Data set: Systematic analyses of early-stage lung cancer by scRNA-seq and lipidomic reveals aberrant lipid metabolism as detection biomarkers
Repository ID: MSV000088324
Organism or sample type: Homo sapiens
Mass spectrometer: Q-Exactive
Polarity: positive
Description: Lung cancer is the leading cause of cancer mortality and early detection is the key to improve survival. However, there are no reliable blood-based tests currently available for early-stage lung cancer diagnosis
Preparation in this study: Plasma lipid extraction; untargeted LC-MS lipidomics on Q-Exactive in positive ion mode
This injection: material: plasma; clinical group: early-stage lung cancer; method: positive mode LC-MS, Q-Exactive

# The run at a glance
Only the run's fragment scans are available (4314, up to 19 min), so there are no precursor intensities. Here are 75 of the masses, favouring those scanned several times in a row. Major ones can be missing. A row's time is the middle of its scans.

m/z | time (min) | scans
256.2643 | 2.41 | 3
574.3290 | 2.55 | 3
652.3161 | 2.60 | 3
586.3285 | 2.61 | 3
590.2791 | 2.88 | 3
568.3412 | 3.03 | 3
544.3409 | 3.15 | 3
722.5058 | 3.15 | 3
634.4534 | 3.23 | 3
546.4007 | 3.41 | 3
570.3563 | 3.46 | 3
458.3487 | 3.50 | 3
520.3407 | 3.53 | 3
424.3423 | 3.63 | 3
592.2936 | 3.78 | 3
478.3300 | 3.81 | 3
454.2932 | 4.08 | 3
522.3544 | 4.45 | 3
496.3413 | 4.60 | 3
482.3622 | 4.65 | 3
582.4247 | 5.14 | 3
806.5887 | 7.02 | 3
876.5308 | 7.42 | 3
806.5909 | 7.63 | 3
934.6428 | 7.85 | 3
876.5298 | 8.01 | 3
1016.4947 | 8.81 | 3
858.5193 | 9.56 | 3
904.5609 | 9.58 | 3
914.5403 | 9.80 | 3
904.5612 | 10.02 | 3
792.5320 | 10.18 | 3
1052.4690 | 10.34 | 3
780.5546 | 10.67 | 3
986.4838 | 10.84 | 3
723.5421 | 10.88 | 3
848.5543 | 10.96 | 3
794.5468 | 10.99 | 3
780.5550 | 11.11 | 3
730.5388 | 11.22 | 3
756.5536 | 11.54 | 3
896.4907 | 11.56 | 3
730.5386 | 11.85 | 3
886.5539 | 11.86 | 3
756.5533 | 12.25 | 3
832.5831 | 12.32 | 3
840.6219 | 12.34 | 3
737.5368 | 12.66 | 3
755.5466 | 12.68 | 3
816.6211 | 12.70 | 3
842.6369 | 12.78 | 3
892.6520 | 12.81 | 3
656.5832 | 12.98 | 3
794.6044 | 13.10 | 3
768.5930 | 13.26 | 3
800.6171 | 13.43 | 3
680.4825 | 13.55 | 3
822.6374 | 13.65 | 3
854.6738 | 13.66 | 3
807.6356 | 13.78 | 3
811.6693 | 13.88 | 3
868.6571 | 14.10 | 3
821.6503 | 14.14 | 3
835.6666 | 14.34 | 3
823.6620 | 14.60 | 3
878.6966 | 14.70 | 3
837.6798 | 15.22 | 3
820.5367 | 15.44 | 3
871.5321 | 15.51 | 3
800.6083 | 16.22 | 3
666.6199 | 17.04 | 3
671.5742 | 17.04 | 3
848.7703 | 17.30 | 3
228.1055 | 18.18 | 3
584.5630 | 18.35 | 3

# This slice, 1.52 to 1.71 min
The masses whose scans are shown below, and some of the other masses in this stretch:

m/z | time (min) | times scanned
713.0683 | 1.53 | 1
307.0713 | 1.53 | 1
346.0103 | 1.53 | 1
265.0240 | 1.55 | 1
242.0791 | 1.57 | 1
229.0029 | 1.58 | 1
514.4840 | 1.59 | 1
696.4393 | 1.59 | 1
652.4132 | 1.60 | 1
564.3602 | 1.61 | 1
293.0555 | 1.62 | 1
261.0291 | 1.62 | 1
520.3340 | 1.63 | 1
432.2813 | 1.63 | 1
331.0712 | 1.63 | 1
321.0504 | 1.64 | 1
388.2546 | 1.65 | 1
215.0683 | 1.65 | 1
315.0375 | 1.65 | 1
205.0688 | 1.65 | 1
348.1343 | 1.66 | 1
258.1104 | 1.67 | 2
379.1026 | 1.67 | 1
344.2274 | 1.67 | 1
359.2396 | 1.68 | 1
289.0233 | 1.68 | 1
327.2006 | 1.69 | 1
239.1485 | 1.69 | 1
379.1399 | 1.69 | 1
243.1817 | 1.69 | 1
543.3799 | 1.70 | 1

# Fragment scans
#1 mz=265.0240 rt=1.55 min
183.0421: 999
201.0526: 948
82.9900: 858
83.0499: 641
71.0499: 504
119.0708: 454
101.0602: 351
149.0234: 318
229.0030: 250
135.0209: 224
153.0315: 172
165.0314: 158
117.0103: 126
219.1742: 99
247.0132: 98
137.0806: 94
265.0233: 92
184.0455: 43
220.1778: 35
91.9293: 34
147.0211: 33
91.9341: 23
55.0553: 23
[M+H]+ of C5H14O8P2, probably OCC(CO)(COP(O)O)COP(O)O.
Peak formulas, by exact mass: 71.0499: C4H7O+; 82.9900: H4O3P+; 83.0499: C5H7O+; 101.0602: C5H9O2+; 119.0708: C5H11O3+; 135.0209: C4H8O3P+; 137.0806: C5H13O4+; 153.0315: C4H10O4P+; 165.0314: C5H10O4P+; 183.0421: C5H12O5P+ from *CC(CO)(CO)COP(O)O; 229.0030: C5H11O6P2+ (2 H2O lost); 247.0132: C5H13O7P2+ (H2O lost); 265.0233: C5H15O8P2+ precursor
Chance of each structure for C5H14O8P2 [M+H]+: OCC(CO)(COP(O)O)COP(O)O: 0.75; not listed: 0.25

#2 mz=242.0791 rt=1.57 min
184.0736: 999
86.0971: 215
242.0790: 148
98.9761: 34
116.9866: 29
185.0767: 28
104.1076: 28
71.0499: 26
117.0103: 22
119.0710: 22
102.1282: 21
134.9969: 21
Tentative composition C7H17NO6P+.
Peak formulas, by exact mass: 86.0971: C5H12N+; 184.0736: C5H15NO4P+ (C2H2O2 lost); 242.0790: C7H17NO6P+ precursor
Chance of each structure for C7H17NO6P [M+H]+: C[N+](C)(C)CCOP(=O)(O)OCC(=O)O: 0.38; not listed: 0.62

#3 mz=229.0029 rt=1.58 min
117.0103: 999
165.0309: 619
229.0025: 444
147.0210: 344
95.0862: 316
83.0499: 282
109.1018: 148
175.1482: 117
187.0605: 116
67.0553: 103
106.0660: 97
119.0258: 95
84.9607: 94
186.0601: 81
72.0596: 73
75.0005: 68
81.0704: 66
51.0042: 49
Comes out with scan 1, and the two masses fit one molecule, C5H14O8P2, as [M+H]+ there and [M+H-2H2O]+ here. Without that clue: Ranked ion formulas (unconfirmed): C5H11O6P2+ 0.42.

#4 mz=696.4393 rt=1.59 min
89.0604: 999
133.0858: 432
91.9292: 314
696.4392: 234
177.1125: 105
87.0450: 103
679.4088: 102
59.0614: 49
[M+NH4]+ of C30H62O16, probably HO-PEG15-OH, OCCOCCOCCOCCOCCOCCOCCOCCOCCOCCOCCOCCOCCOCCOCCO. Likely class: Organooxygen compounds.
Peak formulas, by exact mass: 87.0450: C4H7O2+; 89.0604: C4H9O2+ from *CCOCCO; 133.0858: C6H13O3+ from *CCOCCOCCO; 177.1125: C8H17O4+ from *CCOCCOCCOCCO; 696.4392: C30H66NO16+ precursor
Chance of each structure for C30H62O16 [M+NH4]+: HO-PEG15-OH, OCCOCCOCCOCCOCCOCCOCCOCCOCCOCCOCCOCCOCCOCCOCCO: 0.87; not listed: 0.13

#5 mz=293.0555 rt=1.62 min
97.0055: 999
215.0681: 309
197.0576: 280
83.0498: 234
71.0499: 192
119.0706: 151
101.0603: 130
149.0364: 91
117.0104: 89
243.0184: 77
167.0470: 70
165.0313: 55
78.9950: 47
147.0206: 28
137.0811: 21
Likely formula C7H18O8P2 ([M+H]+, ion C7H19O8P2+). Likely class: Organic phosphonic acids and derivatives. This scan alone may not settle the call.
Peak formulas, by exact mass: 71.0499: C4H7O+; 83.0498: C5H7O+; 97.0055: CH6O3P+; 101.0603: C5H9O2+; 119.0706: C5H11O3+; 149.0364: C5H10O3P+; 165.0313: C5H10O4P+; 167.0470: C5H12O4P+; 197.0576: C6H14O5P+ (CH5O3P lost); 243.0184: C6H13O6P2+
Chance of each structure for C7H18O8P2 [M+H]+: CP(=O)(O)OCC(CO)(CO)COP(C)(=O)O: 0.37; not listed: 0.63

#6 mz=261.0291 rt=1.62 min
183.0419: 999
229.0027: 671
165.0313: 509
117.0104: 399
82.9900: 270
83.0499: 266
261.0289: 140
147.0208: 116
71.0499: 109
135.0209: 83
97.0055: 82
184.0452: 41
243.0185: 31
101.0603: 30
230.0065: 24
Probably not a sample metabolite as such: calcium adduct ion, CaC8H13O7+.

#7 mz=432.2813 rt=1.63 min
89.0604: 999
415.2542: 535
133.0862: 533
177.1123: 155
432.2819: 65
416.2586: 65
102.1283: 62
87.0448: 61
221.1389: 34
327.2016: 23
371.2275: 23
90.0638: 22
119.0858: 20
[M+NH4]+ of C18H38O10, probably Nonaethylene glycol, OCCOCCOCCOCCOCCOCCOCCOCCOCCO. Likely class: Organooxygen compounds.
Peak formulas, by exact mass: 87.0448: C4H7O2+; 89.0604: C4H9O2+ from *CCOCCO; 133.0862: C6H13O3+ from *CCOCCOCCO; 177.1123: C8H17O4+ from *CCOCCOCCOCCO; 415.2542: C18H39O10+ (NH3 lost); 432.2819: C18H42NO10+ precursor
Chance of each structure for C18H38O10 [M+NH4]+: Nonaethylene glycol, OCCOCCOCCOCCOCCOCCOCCOCCOCCO: 0.87; not listed: 0.13

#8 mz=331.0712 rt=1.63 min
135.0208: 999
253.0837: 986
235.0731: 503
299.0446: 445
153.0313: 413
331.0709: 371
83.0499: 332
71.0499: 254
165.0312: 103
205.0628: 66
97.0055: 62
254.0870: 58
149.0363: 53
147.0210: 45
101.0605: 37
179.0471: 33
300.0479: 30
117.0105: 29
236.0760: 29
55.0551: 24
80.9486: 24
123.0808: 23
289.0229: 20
By mass alone: 71.0499 C4H7O+. Ranked ion formulas (unconfirmed): C10H21O8P2+ 0.26.

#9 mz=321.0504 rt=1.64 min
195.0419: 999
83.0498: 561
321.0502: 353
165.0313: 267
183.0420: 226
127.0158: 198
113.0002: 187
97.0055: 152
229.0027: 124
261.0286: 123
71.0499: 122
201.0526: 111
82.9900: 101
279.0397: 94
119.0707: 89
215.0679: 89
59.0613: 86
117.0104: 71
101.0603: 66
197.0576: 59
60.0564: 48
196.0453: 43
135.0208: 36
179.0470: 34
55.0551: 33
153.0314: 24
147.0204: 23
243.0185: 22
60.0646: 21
By mass alone: 119.0707 C5H11O3+, 71.0499 C4H7O+, 59.0613 C2H7N2+. Ranked ion formulas (unconfirmed): C8H19O9P2+ 0.39.

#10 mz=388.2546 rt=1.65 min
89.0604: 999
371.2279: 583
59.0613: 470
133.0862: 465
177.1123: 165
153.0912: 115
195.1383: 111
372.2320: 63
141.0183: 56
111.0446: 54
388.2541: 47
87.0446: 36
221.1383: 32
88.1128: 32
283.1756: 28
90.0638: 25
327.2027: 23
[M+NH4]+ of C16H34O9, probably Octaethylene glycol, OCCOCCOCCOCCOCCOCCOCCOCCO. Likely class: Organooxygen compounds.
Peak formulas, by exact mass: 89.0604: C4H9O2+ from *CCOCCO; 111.0446: C6H7O2+; 133.0862: C6H13O3+ from *CCOCCOCCO; 141.0183: C6H5O4+; 153.0912: C9H13O2+; 177.1123: C8H17O4+ from *CCOCCOCCOCCO; 195.1383: C12H19O2+; 371.2279: C16H35O9+ (NH3 lost); 388.2541: C16H38NO9+ precursor
Chance of each structure for C16H34O9 [M+NH4]+: Octaethylene glycol, OCCOCCOCCOCCOCCOCCOCCOCCO: 0.88; not listed: 0.12

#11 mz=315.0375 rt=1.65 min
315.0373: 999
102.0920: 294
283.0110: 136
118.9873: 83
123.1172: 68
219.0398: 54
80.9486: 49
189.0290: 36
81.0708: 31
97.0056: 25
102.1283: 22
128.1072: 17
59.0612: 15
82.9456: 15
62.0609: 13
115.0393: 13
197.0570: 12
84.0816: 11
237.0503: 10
Comes out with scan 5, and the two masses fit one molecule, C7H18O8P2, as [M+H]+ there and [M+Na]+ here. The ion is then C7H18NaO8P2+.

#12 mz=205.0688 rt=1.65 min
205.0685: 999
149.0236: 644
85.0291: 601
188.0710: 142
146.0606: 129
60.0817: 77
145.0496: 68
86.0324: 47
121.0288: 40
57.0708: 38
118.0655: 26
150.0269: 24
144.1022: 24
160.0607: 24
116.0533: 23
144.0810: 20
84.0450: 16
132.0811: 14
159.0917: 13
Tentative composition C6H14NaO6+.

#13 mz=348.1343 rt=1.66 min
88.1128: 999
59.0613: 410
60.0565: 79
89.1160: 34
By mass alone: 88.1128 C5H14N+, 59.0613 C2H7N2+. Ranked ion formulas (unconfirmed): C20H18N3O3+ 0.67. If right, neutral C20H17N3O3, [M+H]+.

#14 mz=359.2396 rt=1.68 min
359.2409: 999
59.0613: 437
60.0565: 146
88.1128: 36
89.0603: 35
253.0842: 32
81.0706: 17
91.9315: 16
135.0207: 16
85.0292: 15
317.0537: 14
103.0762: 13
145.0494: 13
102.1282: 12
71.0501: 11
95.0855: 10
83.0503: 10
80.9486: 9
Composition C17H36NaO6+; not identified further. This ion alone may not settle the call.

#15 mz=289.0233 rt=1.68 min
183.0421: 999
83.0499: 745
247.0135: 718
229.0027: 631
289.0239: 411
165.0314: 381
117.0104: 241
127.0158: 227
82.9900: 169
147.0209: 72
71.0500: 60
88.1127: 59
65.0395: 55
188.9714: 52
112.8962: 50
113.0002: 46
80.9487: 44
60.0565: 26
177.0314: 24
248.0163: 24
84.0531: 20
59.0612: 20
[M+H]+ of C7H14O8P2; a weak lead is COP1(=O)OCC2(CO1)COP(=O)(OC)OC2 or something close to it. This scan alone may not settle the call.
Peak formulas, by exact mass: 65.0395: C5H5+; 71.0500: C4H7O+; 82.9900: H4O3P+; 83.0499: C5H7O+; 113.0002: CH6O4P+; 127.0158: C2H8O4P+; 147.0209: C5H8O3P+; 165.0314: C5H10O4P+; 183.0421: C5H12O5P+; 188.9714: C2H7O6P2+; 229.0027: C5H11O6P2+ (C2H4O2 lost); 247.0135: C5H13O7P2+ (C2H2O lost); 289.0239: C7H15O8P2+ precursor
Chance of each structure for C7H14O8P2 [M+H]+: COP1(=O)OCC2(CO1)COP(=O)(OC)OC2: 0.29; not listed: 0.71

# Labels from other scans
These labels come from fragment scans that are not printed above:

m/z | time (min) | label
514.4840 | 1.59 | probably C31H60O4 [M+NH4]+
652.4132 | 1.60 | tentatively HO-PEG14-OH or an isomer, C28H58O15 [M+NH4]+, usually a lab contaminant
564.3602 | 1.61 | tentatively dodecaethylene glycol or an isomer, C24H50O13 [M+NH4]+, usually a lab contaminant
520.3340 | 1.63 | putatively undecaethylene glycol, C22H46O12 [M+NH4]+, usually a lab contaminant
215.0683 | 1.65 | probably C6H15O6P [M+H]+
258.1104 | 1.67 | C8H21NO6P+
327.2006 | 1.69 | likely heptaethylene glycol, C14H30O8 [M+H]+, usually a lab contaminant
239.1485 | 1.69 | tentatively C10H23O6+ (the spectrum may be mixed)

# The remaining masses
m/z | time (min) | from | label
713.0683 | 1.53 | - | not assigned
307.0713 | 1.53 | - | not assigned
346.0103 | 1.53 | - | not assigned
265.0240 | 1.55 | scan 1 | likely OCC(CO)(COP(O)O)COP(O)O, C5H14O8P2 [M+H]+
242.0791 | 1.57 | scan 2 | tentatively C7H17NO6P+
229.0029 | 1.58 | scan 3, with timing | probably [M+H-2H2O]+ of the molecule that gives 265.0240 (likely OCC(CO)(COP(O)O)COP(O)O)
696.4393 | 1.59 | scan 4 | likely HO-PEG15-OH, C30H62O16 [M+NH4]+, usually a lab contaminant
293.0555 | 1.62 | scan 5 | probably C7H18O8P2 [M+H]+
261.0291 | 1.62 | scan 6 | probably a calcium adduct ion
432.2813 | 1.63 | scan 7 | likely Nonaethylene glycol, C18H38O10 [M+NH4]+, usually a lab contaminant
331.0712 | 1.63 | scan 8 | not assigned
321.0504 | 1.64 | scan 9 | not assigned
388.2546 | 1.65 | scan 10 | likely Octaethylene glycol, C16H34O9 [M+NH4]+, usually a lab contaminant
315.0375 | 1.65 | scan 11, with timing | probably [M+Na]+ of the molecule that gives 293.0555 (C7H18O8P2)
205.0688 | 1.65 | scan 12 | tentatively C6H14NaO6+
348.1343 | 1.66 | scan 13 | not assigned
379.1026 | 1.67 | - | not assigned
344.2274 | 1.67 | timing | probably [M+NH4]+ of the molecule that gives 327.2006 (likely heptaethylene glycol), usually a lab contaminant
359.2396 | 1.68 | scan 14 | probably C17H36NaO6+
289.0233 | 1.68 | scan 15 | tentatively COP1(=O)OCC2(CO1)COP(=O)(OC)OC2 or an isomer, C7H14O8P2 [M+H]+, usually a lab contaminant
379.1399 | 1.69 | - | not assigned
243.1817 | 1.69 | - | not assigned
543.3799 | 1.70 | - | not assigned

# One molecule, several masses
- At 1.55 min, 2 masses probably come from one molecule, likely OCC(CO)(COP(O)O)COP(O)O (C5H14O8P2): 265.0240 [M+H]+ and 229.0029 [M+H-2H2O]+.
- At 1.62 min, 2 masses probably come from one molecule, C7H18O8P2: 293.0555 [M+H]+ and 315.0375 [M+Na]+.
- At 1.69 min, 2 masses probably come from one molecule, likely heptaethylene glycol (C14H30O8), usually a lab contaminant: 327.2006 [M+H]+ and 344.2274 [M+NH4]+.